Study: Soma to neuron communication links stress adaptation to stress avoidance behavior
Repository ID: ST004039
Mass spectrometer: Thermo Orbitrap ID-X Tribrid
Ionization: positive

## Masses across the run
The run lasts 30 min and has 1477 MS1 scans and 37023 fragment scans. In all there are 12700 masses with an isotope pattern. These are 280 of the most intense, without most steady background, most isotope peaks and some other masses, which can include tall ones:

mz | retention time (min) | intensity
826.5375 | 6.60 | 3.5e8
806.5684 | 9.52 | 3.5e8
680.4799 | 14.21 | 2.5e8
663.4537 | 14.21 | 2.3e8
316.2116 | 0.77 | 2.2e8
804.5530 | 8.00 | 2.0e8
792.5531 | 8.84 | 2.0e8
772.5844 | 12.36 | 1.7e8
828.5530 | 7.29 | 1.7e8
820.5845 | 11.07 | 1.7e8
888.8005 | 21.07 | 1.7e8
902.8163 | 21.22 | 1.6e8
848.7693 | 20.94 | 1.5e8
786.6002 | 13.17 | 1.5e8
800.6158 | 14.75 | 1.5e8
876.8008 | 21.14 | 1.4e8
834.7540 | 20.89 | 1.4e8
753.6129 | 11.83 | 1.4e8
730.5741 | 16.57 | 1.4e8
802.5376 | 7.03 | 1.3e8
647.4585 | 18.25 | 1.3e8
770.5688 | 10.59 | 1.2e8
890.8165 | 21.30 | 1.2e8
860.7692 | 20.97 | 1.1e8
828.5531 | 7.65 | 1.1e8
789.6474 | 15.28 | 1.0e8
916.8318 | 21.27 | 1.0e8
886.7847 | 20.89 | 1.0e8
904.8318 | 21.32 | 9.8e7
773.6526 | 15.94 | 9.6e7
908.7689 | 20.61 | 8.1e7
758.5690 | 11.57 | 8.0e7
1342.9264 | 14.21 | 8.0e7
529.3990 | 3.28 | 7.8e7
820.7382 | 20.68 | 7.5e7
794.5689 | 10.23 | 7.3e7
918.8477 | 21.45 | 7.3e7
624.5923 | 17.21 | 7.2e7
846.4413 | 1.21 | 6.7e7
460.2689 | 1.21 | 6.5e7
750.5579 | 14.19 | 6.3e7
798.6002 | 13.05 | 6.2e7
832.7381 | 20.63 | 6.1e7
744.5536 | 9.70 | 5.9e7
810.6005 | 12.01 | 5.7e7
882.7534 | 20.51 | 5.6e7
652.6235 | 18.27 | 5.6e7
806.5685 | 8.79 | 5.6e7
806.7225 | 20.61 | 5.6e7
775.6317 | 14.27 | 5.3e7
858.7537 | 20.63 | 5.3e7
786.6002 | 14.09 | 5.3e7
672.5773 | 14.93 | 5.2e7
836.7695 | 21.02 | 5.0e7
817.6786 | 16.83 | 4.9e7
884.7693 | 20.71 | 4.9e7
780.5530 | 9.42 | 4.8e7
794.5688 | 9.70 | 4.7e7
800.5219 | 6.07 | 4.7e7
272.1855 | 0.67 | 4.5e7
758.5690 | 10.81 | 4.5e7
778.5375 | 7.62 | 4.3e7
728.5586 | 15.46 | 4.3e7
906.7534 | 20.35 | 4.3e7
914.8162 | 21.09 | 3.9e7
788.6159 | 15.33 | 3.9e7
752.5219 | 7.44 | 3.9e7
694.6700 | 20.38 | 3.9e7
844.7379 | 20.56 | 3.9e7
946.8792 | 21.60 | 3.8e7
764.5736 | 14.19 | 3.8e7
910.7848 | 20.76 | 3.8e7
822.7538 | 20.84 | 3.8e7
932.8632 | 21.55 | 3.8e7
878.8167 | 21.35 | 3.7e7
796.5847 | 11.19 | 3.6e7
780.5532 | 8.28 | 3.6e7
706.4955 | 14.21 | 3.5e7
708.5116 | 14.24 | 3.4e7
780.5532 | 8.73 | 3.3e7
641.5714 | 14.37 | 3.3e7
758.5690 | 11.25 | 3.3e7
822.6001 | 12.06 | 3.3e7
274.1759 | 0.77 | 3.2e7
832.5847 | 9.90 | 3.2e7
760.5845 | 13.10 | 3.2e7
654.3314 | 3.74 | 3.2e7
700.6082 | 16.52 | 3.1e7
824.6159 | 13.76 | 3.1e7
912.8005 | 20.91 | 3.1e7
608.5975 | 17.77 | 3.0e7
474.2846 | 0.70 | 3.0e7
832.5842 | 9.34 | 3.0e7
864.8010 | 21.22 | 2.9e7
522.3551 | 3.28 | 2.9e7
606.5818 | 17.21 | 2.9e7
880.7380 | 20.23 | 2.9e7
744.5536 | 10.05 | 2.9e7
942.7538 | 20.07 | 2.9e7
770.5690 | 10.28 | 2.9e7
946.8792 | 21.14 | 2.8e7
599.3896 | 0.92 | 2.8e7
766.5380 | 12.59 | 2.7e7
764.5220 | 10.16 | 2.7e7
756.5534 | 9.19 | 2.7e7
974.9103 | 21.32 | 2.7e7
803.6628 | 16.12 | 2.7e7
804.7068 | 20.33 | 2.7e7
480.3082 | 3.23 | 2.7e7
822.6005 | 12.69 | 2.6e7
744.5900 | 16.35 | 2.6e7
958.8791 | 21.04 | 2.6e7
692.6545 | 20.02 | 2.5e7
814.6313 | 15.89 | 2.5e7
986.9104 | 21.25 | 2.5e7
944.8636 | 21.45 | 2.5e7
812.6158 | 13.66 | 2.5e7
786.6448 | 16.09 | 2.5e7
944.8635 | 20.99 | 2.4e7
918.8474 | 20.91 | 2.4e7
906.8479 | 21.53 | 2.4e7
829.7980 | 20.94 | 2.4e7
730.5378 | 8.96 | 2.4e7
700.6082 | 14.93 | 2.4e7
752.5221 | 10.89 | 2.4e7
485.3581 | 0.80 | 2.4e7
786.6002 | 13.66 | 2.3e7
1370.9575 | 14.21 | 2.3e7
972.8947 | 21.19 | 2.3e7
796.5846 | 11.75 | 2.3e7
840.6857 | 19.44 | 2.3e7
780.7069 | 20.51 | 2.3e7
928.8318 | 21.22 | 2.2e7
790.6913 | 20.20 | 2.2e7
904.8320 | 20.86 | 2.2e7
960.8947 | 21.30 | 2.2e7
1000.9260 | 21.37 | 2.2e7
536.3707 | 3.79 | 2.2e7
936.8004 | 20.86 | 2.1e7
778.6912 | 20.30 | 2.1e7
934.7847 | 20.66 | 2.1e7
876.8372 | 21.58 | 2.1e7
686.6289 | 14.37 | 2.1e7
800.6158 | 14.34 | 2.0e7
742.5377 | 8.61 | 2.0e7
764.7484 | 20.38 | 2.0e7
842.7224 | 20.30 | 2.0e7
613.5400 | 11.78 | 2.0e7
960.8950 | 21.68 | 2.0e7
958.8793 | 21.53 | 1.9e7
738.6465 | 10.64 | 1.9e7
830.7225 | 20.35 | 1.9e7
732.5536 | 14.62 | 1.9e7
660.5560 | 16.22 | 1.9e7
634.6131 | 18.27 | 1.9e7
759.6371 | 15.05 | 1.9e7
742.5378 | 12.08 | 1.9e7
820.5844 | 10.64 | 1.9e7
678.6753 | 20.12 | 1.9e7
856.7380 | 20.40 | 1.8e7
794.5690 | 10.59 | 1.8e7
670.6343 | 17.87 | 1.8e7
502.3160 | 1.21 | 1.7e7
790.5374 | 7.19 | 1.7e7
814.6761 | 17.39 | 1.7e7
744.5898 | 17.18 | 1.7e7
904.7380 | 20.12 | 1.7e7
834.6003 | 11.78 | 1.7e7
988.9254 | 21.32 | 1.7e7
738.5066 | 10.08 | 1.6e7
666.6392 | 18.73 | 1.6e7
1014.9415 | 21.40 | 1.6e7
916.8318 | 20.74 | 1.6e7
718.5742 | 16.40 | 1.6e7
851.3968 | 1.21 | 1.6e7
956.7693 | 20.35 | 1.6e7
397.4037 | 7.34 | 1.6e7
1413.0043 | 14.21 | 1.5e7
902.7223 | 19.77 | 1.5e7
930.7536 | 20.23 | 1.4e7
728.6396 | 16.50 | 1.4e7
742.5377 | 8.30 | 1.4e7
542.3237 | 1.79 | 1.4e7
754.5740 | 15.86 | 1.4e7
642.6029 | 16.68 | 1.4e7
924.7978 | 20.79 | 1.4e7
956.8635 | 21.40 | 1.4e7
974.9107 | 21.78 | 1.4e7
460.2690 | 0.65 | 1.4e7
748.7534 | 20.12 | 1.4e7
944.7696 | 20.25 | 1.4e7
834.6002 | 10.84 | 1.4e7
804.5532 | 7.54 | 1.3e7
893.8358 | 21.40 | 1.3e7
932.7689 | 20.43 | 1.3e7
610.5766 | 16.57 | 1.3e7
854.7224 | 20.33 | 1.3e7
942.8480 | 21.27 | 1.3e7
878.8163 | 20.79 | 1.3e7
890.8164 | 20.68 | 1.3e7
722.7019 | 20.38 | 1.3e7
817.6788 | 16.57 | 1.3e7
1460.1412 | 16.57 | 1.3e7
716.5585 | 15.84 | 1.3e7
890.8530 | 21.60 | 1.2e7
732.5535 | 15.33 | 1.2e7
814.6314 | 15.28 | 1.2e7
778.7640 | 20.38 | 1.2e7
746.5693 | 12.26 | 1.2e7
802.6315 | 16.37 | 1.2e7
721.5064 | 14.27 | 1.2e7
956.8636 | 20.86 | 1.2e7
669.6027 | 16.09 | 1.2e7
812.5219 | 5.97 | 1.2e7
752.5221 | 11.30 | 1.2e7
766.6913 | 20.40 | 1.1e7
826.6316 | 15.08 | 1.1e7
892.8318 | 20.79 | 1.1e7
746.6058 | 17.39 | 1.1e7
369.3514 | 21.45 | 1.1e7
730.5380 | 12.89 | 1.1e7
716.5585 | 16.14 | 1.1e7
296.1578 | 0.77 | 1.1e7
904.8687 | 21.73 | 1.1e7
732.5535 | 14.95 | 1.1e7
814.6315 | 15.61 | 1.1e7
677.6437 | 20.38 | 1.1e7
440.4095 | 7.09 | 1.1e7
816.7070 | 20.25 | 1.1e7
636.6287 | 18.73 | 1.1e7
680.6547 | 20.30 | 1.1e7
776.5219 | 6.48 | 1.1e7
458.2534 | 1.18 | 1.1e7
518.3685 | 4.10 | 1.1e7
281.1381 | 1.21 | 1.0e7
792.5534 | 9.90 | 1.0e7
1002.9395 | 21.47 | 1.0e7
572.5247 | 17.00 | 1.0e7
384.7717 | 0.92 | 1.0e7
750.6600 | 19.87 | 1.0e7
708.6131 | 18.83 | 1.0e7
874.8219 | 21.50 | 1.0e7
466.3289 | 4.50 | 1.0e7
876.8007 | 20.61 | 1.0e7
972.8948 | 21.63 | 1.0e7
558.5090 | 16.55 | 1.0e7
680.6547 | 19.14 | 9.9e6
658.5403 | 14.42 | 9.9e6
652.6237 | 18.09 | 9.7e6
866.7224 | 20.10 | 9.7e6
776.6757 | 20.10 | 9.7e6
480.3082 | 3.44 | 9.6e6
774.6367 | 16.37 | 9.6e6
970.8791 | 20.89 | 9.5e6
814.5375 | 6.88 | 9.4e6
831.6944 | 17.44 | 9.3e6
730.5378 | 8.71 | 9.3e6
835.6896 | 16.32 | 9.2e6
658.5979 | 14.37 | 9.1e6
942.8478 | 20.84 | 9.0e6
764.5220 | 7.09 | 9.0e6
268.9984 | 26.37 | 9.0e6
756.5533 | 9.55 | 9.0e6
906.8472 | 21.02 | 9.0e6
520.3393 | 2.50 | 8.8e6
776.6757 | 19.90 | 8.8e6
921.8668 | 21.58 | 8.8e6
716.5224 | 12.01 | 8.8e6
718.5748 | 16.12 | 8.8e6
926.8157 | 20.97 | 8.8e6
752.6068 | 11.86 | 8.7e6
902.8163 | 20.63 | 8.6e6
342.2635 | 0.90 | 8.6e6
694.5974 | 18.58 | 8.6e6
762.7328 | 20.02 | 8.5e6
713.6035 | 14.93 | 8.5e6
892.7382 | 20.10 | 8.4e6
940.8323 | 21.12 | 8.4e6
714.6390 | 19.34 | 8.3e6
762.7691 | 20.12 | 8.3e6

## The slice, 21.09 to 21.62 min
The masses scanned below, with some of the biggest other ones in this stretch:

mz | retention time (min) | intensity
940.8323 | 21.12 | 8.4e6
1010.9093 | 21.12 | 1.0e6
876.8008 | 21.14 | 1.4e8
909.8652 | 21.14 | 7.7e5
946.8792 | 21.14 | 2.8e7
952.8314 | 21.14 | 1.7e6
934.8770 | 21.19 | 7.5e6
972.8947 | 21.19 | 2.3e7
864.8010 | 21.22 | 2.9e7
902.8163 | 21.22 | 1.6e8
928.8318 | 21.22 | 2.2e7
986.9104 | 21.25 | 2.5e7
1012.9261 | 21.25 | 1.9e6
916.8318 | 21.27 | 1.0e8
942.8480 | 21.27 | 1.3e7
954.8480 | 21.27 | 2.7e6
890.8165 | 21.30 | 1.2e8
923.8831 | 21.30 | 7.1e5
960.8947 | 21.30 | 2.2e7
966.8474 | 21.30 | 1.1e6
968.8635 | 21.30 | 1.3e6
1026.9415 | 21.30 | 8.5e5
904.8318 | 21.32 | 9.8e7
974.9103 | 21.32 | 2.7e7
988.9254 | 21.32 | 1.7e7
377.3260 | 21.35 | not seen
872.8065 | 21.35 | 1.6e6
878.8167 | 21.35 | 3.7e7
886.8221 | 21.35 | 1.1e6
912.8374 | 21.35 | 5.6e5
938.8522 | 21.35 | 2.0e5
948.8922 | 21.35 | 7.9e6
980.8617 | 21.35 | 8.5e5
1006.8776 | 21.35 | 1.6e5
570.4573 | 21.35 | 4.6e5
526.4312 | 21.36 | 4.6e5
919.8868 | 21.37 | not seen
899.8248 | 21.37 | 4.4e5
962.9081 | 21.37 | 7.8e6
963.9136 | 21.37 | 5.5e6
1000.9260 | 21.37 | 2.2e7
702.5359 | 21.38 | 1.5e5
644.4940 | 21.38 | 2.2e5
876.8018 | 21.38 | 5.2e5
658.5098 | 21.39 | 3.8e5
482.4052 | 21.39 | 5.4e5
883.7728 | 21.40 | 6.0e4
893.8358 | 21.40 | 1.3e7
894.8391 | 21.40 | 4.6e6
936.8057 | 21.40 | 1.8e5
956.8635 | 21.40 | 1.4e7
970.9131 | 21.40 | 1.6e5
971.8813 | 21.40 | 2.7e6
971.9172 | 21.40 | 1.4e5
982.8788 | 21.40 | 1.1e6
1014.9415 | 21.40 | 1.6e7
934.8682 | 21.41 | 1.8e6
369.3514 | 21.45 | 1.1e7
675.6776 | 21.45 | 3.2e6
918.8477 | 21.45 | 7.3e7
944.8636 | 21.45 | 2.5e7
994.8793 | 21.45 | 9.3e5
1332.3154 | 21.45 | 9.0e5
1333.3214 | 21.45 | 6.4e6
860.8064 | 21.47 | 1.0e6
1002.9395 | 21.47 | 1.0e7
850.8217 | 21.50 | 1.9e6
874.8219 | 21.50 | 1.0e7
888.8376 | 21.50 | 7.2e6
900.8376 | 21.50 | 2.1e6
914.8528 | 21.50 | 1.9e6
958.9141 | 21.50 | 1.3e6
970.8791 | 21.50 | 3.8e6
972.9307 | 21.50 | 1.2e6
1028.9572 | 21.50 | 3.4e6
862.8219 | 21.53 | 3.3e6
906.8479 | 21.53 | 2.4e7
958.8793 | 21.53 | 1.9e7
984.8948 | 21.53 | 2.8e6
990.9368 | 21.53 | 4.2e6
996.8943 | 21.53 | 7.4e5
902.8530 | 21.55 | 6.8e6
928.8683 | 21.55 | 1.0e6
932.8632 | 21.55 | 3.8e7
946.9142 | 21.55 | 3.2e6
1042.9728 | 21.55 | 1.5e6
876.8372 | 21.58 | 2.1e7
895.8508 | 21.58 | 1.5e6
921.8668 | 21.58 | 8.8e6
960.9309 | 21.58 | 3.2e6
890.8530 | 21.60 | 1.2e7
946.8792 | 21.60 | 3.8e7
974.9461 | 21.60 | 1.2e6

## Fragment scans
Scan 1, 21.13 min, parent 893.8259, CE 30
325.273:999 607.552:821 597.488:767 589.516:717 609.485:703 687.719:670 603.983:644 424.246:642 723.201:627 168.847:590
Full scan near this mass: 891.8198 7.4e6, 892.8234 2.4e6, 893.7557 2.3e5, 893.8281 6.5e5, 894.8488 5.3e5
Composition C55H109N2O6+; not identified further. This ion alone may not settle the call.

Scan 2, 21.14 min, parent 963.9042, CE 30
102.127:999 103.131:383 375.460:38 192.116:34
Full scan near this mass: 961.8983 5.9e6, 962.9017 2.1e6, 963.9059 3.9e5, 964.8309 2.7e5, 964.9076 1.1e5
Ion formula probably C60H119N2O6+. This ion alone may not settle the call. Confidence 0.85.
Peak formulas, by exact mass: 102.127 C6H16N+

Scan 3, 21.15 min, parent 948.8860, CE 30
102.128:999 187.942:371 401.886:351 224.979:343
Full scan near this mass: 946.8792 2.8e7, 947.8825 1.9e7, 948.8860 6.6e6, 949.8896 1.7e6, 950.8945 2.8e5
Ion formula probably C60H116NO6+. What was isolated is the M+2 isotope of that ion.

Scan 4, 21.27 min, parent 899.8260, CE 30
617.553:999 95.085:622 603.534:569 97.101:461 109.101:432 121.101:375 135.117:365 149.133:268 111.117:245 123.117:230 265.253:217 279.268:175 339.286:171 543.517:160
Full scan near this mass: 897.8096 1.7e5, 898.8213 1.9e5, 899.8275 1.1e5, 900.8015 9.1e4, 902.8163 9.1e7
Fragments with one fitting formula: 135.117 C10H15+, 123.117 C9H15+, 121.101 C9H13+, 111.117 C8H15+, 109.101 C8H13+, 97.101 C7H13+, 95.085 C7H11+. No formula scored well. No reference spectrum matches.

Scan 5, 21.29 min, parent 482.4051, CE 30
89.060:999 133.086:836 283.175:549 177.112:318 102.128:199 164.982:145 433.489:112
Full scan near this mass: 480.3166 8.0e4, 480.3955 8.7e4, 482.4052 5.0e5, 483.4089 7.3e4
Likely formula C25H52O7 ([M+NH4]+, ion C25H56NO7+). Confidence 0.93. Likely class: Organooxygen compounds.
Peak formulas, by exact mass: 283.175 C12H27O7+ (C13H29N lost)
Structure candidates for C25H52O7 [M+NH4]+, most likely first: CCCCCCCCCCCCCOCCOCCOCCOCCOCCOCCO (0.28); CCCCCCCCCCCC(C)OCCOCCOCCOCCOCCOCCO (in silico) (0.06); not listed (0.66)

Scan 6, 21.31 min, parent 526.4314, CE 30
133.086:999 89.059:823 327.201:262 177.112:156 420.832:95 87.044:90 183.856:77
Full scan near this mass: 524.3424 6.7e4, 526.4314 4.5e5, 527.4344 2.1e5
Likely formula C27H56O8 ([M+NH4]+, ion C27H60NO8+). Confidence 0.98. Likely class: Organooxygen compounds.
Peak formulas, by exact mass: 327.201 C14H31O8+ (C13H29N lost); 87.044 C4H7O2+
Structure candidates for C27H56O8 [M+NH4]+, most likely first: CCCCCCCCCCCCCOCCOCCOCCOCCOCCOCCOCCO (0.19); CCCCCCCCCCCC(C)OCCOCCOCCOCCOCCOCCOCCO (in silico) (0.10); not listed (0.71)

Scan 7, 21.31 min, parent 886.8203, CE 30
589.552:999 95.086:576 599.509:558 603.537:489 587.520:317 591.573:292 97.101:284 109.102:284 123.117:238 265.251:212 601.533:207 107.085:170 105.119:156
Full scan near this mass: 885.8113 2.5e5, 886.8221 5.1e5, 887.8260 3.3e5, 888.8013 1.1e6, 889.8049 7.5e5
Composition C57H108NO5+; not identified further. This scan alone may not settle the call.

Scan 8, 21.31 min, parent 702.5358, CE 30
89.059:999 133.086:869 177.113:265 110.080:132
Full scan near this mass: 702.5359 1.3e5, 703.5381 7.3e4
Likely formula C35H72O12 ([M+NH4]+, ion C35H76NO12+). Confidence 0.81.
Peak formulas, by exact mass: 177.113 C8H17O4+; 133.086 C6H13O3+; 89.059 C4H9O2+
Structure candidates for C35H72O12 [M+NH4]+, most likely first: CCCCCCCCCCCCCOCCOCCOCCOCCOCCOCCOCCOCCOCCOCCOCCO (0.49); CC(C)CCCCCCCCCCOCCOCCOCCOCCOCCOCCOCCOCCOCCOCCOCCO (0.03); not listed (0.48)

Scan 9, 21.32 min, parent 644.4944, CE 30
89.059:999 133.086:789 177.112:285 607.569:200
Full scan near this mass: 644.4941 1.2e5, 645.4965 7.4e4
[M+NH4]+ of C32H66O11; a weak lead is CCCCCCCCCCCCOCCOCCOCCOCCOCCOCCOCCOCCOCCOCCO or something close to it. Confidence 0.52.
Peak formulas, by exact mass: 177.112 C8H17O4+; 133.086 C6H13O3+; 89.059 C4H9O2+

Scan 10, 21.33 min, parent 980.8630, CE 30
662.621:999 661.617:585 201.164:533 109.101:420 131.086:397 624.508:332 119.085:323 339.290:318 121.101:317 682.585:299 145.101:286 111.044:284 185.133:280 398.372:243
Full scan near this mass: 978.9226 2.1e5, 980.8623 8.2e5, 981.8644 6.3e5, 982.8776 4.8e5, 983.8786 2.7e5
Composition C63H114NO6+; not identified further. Confidence 0.95.
Peak formulas, by exact mass: 662.621 C46H80NO+; 339.290 C21H39O3+; 201.164 C15H21+; 185.133 C14H17+; 145.101 C11H13+; 131.086 C10H11+; 121.101 C9H13+; 119.085 C9H11+; 111.044 C6H7O2+; 109.101 C8H13+

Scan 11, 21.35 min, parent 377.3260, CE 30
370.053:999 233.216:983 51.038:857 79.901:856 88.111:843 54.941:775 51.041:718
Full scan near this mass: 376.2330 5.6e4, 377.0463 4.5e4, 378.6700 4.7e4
Ion formula probably C21H45O5+. This ion alone may not settle the call. Much of the strong signal is not assigned to this ion.

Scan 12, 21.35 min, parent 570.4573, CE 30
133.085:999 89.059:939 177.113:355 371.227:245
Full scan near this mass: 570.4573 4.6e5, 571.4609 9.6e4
Likely formula C29H60O9 ([M+NH4]+, ion C29H64NO9+). Confidence 0.96. Likely class: Organooxygen compounds.
Peak formulas, by exact mass: 371.227 C16H35O9+ (C13H29N lost); 133.085 C6H13O3+; 89.059 C4H9O2+
Structure candidates for C29H60O9 [M+NH4]+, most likely first: CCCCCCCCCCCC(C)OCCOCCOCCOCCOCCOCCOCCOCCO (0.26); CCCCCCCCCCCCCOCCOCCOCCOCCOCCOCCOCCOCCO (0.14); CCCCCCCCCCC(CC)OCCOCCOCCOCCOCCOCCOCCOCCO (in silico) (0.04); CCCCCCC(CCCCCC)OCCOCCOCCOCCOCCOCCOCCOCCO (in silico) (0.03); not listed (0.53)

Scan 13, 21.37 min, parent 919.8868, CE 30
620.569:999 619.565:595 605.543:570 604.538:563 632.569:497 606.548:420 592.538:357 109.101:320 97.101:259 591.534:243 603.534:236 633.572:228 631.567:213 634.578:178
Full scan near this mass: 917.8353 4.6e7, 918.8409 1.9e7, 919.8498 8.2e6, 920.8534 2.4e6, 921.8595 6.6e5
Fragments with one fitting formula: 109.101 C8H13+, 97.101 C7H13+. No formula scored well. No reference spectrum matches.

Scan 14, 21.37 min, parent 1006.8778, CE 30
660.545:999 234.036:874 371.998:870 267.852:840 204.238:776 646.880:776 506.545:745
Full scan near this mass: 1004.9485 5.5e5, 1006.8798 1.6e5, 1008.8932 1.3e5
Ion formula probably C65H116NO6+. This scan alone may not settle the call.

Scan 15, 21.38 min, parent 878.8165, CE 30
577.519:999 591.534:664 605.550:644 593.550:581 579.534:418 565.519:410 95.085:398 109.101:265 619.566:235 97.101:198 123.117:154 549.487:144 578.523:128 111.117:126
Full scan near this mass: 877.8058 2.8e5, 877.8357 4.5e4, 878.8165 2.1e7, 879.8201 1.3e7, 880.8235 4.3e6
Lipid: TG 52:1 (C55H104O6, [M+NH4]+). Sum composition; the individual chains are not resolved.
Peak formulas, by exact mass: 619.566 C40H75O4+; 605.550 C39H73O4+; 593.550 C38H73O4+; 591.534 C38H71O4+; 579.534 C37H71O4+; 577.519 C37H69O4+; 565.519 C36H69O4+; 549.487 C35H65O4+; 123.117 C9H15+; 111.117 C8H15+; 109.101 C8H13+; 97.101 C7H13+; 95.085 C7H11+

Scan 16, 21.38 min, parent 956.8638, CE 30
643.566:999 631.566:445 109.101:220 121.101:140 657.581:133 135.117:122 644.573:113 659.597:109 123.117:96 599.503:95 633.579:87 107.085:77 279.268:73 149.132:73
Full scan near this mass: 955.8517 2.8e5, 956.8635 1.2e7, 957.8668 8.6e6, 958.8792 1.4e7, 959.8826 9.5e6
Level 3: TG 58:4 | C61H110O6 | [M+NH4]+.
Peak formulas, by exact mass: 659.597 C43H79O4+; 657.581 C43H77O4+; 644.573 C42H76O4+•; 643.566 C42H75O4+; 633.579 C41H77O4+; 631.566 C41H75O4+; 599.503 C39H67O4+; 279.268 C19H35O+; 149.132 C11H17+; 135.117 C10H15+; 123.117 C9H15+; 121.101 C9H13+; 109.101 C8H13+; 107.085 C8H11+

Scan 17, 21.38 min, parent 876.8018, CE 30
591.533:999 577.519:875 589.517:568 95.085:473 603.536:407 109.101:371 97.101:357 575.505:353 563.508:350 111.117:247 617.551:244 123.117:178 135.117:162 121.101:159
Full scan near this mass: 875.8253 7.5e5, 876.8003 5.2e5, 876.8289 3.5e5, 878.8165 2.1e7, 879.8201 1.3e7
[M+NH4]+ of TG 52:2, C55H102O6 (rule-based lipid annotation).
Peak formulas, by exact mass: 591.533 C38H71O4+; 589.517 C38H69O4+; 577.519 C37H69O4+; 135.117 C10H15+; 123.117 C9H15+; 121.101 C9H13+; 111.117 C8H15+; 109.101 C8H13+; 97.101 C7H13+; 95.085 C7H11+

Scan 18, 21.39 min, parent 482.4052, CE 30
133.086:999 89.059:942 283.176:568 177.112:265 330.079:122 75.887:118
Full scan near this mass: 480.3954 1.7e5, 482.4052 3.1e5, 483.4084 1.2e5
Likely formula C25H52O7 ([M+NH4]+, ion C25H56NO7+). Confidence 0.93. Likely class: Organooxygen compounds.
Structure candidates for C25H52O7 [M+NH4]+, most likely first: CCCCCCCCCCCCCOCCOCCOCCOCCOCCOCCO (0.28); CCCCCCCCCCCC(C)OCCOCCOCCOCCOCCOCCO (in silico) (0.06); not listed (0.66)

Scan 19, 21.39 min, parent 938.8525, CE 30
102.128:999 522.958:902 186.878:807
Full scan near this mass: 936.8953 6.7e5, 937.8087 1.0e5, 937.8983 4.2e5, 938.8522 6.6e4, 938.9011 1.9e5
Ion formula probably C61H112NO5+. This ion alone may not settle the call. The spectrum may be mixed.

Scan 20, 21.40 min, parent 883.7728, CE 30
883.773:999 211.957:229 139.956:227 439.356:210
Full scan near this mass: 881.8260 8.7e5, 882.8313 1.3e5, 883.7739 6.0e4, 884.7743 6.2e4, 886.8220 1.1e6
Composition C55H104NaO6+; not identified further. This ion alone may not settle the call.

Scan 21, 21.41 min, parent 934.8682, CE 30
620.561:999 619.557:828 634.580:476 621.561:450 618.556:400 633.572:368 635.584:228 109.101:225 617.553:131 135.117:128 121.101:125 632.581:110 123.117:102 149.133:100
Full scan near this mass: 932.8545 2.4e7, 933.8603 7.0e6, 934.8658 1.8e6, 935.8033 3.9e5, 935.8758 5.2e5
Composition C59H114NO6+; not identified further. What was isolated is the M+2 isotope of that ion. Confidence 0.96.

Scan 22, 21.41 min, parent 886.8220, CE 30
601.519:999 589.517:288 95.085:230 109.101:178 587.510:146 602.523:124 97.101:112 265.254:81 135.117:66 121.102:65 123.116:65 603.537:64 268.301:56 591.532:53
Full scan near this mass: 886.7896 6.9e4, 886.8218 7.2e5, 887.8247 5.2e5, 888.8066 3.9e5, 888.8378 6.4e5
Likely formula C57H104O5 ([M+NH4]+, ion C57H108NO5+). Confidence 0.94.
Peak formulas, by exact mass: 601.519 C39H69O4+; 591.532 C38H71O4+; 589.517 C38H69O4+; 135.117 C10H15+; 123.116 C9H15+; 121.102 C9H13+; 109.101 C8H13+; 97.101 C7H13+; 95.085 C7H11+

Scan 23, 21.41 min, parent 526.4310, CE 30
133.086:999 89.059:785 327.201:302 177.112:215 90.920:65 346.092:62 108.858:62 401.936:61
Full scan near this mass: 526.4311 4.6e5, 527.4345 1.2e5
Likely formula C27H56O8 ([M+NH4]+, ion C27H60NO8+). Confidence 0.97. Likely class: Organooxygen compounds.
Peak formulas, by exact mass: 327.201 C14H31O8+ (C13H29N lost)
Structure candidates for C27H56O8 [M+NH4]+, most likely first: CCCCCCCCCCCCCOCCOCCOCCOCCOCCOCCOCCO (0.19); CCCCCCCCCCCC(C)OCCOCCOCCOCCOCCOCCOCCO (in silico) (0.10); not listed (0.71)

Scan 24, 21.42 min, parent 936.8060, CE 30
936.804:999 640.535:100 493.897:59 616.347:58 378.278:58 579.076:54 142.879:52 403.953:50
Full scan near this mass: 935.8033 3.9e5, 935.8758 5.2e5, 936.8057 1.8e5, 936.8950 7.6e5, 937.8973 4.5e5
Ion formula probably C59H108NaO6+. What was isolated is the M+1 isotope of that ion. The spectrum may be mixed.

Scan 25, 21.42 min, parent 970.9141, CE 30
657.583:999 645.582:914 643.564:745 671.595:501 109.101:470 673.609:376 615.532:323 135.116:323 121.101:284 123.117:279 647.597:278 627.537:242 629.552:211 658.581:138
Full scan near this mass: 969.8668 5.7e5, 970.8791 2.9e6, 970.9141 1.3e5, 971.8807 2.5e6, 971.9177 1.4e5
Fragments with one fitting formula: 135.116 C10H15+, 123.117 C9H15+, 121.101 C9H13+, 109.101 C8H13+. No formula scored well. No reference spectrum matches. The spectrum may be mixed.

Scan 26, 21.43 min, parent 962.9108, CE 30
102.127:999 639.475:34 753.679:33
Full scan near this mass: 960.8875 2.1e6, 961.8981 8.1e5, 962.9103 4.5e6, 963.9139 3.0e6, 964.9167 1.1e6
Ion formula probably C61H120NO6+. Confidence 0.85.

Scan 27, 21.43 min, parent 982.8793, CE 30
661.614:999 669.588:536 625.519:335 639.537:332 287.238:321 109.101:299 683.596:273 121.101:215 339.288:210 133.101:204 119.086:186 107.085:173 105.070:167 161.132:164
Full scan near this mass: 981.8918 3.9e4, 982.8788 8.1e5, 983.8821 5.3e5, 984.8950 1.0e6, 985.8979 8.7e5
Composition C63H116NO6+; not identified further. Confidence 0.99.
Peak formulas, by exact mass: 683.596 C45H79O4+; 661.614 C46H79NO+•; 625.519 C41H69O4+; 339.288 C21H39O3+; 161.132 C12H17+; 133.101 C10H13+; 121.101 C9H13+; 119.086 C9H11+; 109.101 C8H13+; 107.085 C8H11+; 105.070 C8H9+

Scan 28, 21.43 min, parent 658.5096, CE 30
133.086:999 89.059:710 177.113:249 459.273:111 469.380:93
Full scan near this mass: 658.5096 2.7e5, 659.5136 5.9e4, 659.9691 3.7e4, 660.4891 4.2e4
Likely formula C33H68O11 ([M+NH4]+, ion C33H72NO11+). Confidence 0.78.
Peak formulas, by exact mass: 133.086 C6H13O3+; 89.059 C4H9O2+
Structure candidates for C33H68O11 [M+NH4]+, most likely first: C13-Alcohol-10-ethoxylate, CCCCCCCCCCCCCOCCOCCOCCOCCOCCOCCOCCOCCOCCOCCO (0.23); CCCCCCCCCCCC(C)OCCOCCOCCOCCOCCOCCOCCOCCOCCOCCO (0.20); CC(C)CCCCCCCCCCOCCOCCOCCOCCOCCOCCOCCOCCOCCOCCO (0.05); not listed (0.52)

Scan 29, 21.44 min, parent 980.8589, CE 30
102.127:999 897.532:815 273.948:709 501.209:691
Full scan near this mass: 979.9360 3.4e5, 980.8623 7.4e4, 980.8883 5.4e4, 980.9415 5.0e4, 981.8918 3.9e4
Composition C61H115NNaO6+; not identified further. This ion alone may not settle the call. The spectrum may be mixed.

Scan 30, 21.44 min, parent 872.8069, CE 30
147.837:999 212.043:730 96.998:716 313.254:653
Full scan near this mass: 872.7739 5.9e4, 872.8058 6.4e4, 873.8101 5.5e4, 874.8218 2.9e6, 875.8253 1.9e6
Composition C56H106NO5+; not identified further. This scan alone may not settle the call. Much of the strong signal is not assigned to this ion.

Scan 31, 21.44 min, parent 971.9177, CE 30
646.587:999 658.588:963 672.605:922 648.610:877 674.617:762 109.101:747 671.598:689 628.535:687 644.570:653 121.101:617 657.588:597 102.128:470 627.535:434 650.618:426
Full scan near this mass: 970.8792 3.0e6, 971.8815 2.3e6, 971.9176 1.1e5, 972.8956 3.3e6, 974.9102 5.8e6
Fragments with one fitting formula: 121.101 C9H13+, 109.101 C8H13+, 102.128 C6H16N+. No formula scored well. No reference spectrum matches. The spectrum may be mixed.

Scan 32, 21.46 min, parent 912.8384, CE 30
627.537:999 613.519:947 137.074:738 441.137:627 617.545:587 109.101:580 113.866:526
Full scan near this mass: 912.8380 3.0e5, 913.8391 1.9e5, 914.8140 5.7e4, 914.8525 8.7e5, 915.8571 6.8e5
Ion formula probably C59H110NO5+. This scan alone may not settle the call.

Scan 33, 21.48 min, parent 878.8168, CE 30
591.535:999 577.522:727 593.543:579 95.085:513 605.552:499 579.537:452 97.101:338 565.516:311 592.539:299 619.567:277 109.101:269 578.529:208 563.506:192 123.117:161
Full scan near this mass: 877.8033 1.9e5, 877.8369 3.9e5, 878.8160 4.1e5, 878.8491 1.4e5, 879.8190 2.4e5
triacylglycerol; TG 52:1; C55H104O6; [M+NH4]+.
Peak formulas, by exact mass: 591.535 C38H71O4+; 565.516 C36H69O4+; 123.117 C9H15+; 109.101 C8H13+; 97.101 C7H13+; 95.085 C7H11+

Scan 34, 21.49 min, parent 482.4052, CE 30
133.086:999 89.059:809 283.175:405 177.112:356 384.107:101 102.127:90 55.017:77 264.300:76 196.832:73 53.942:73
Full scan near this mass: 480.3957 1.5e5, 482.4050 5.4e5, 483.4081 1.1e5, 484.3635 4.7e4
Likely formula C25H52O7 ([M+NH4]+, ion C25H56NO7+). Confidence 0.92.
Peak formulas, by exact mass: 283.175 C12H27O7+ (C13H29N lost)
Structure candidates for C25H52O7 [M+NH4]+, most likely first: CCCCCCCCCCCCCOCCOCCOCCOCCOCCOCCO (0.28); CCCCCCCCCCCC(C)OCCOCCOCCOCCOCCOCCO (in silico) (0.06); not listed (0.66)

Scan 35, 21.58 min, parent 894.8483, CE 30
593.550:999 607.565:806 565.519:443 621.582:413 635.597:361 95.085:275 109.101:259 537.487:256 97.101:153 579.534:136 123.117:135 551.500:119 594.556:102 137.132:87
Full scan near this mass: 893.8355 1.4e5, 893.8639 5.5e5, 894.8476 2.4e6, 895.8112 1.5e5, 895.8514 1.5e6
Level 3: TG 53:0 | C56H108O6 | [M+NH4]+. Sum composition; the individual chains are not resolved.
Peak formulas, by exact mass: 635.597 C41H79O4+; 621.582 C40H77O4+; 607.565 C39H75O4+; 593.550 C38H73O4+; 579.534 C37H71O4+; 565.519 C36H69O4+; 537.487 C34H65O4+; 137.132 C10H17+; 123.117 C9H15+; 109.101 C8H13+; 97.101 C7H13+; 95.085 C7H11+

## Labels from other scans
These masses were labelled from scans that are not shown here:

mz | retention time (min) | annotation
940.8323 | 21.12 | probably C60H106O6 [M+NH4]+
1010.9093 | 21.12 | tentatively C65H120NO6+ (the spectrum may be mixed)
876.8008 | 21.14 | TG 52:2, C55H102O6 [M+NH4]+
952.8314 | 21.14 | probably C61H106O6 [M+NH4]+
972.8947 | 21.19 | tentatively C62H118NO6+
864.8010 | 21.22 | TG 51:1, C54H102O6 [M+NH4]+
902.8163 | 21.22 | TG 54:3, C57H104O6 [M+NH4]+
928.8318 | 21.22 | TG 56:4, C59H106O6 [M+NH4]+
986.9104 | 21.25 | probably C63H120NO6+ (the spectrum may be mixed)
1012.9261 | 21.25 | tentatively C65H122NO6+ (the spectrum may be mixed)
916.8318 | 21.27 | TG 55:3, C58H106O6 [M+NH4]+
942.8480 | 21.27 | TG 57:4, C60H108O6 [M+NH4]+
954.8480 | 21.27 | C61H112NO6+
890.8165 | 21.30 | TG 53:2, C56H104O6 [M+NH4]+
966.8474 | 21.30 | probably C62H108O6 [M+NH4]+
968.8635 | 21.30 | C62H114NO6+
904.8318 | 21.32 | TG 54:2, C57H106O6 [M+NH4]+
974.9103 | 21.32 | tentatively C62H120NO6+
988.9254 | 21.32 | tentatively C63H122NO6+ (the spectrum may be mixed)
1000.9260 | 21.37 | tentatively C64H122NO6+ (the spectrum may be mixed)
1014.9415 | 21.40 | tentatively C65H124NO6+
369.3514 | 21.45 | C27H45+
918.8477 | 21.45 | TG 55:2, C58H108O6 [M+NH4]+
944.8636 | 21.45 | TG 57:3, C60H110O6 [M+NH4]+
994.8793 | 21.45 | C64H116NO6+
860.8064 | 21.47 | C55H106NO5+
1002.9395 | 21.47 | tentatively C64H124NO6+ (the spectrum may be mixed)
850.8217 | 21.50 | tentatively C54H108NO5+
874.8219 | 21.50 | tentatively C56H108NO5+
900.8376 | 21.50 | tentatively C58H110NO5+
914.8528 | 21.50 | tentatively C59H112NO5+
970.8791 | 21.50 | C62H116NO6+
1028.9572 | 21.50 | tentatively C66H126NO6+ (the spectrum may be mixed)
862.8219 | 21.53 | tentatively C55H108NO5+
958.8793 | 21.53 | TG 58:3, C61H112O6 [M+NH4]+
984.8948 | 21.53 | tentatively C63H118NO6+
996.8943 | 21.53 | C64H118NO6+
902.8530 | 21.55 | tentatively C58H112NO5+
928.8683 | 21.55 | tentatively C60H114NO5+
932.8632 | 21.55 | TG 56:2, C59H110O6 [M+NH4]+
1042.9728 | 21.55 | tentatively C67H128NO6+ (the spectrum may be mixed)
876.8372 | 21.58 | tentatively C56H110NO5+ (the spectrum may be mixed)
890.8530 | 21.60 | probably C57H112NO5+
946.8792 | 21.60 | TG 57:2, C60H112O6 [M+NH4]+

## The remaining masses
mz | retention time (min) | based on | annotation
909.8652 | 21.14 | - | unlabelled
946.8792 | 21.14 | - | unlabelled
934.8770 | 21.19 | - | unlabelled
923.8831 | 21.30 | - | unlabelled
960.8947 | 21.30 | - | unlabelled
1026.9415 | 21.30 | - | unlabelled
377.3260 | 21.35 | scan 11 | tentatively C21H45O5+ (the spectrum may be mixed) (not in the survey scan, so doubtful)
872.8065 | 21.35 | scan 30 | probably C56H106NO5+ (the spectrum may be mixed)
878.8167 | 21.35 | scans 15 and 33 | TG 52:1, C55H104O6 [M+NH4]+
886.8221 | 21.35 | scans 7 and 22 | probably C57H104O5 [M+NH4]+
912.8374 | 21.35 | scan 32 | tentatively C59H110NO5+
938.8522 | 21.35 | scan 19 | tentatively C61H112NO5+ (the spectrum may be mixed)
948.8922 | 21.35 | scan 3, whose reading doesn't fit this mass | unlabelled
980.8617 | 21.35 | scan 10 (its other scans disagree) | C63H114NO6+
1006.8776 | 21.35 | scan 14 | tentatively C65H116NO6+
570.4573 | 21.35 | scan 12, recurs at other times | probably C29H60O9 [M+NH4]+ (perhaps background, or a peak's tail)
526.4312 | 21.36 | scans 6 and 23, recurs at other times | probably C27H56O8 [M+NH4]+ (perhaps background, or a peak's tail)
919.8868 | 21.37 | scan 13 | unlabelled
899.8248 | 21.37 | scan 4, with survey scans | probably an isotope peak of 898.8217
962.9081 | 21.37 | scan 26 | tentatively C61H120NO6+
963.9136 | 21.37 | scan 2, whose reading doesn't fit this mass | unlabelled
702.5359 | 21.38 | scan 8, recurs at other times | probably C35H72O12 [M+NH4]+ (perhaps background, or a peak's tail)
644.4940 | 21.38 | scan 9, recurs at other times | tentatively CCCCCCCCCCCCOCCOCCOCCOCCOCCOCCOCCOCCOCCOCCO or an isomer, C32H66O11 [M+NH4]+, usually a lab contaminant (perhaps background, or a peak's tail)
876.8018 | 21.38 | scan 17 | TG 52:2, C55H102O6 [M+NH4]+
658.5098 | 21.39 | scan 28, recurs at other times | probably C33H68O11 [M+NH4]+ (perhaps background, or a peak's tail)
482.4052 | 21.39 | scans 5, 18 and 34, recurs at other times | probably C25H52O7 [M+NH4]+ (perhaps background, or a peak's tail)
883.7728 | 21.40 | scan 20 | probably C55H104NaO6+
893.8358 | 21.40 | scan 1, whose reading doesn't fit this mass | unlabelled
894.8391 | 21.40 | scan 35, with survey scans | probably an isotope peak of 893.8358, and not the ion that its scan alone suggests
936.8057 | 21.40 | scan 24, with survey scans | probably an isotope peak of 935.8027
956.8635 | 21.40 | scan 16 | TG 58:4, C61H110O6 [M+NH4]+
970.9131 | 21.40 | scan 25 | unlabelled
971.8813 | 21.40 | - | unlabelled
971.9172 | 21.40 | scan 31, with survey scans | probably an isotope peak of 970.9131
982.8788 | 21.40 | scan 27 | C63H116NO6+
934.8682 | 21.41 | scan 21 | perhaps an isotope peak of C59H114NO6+
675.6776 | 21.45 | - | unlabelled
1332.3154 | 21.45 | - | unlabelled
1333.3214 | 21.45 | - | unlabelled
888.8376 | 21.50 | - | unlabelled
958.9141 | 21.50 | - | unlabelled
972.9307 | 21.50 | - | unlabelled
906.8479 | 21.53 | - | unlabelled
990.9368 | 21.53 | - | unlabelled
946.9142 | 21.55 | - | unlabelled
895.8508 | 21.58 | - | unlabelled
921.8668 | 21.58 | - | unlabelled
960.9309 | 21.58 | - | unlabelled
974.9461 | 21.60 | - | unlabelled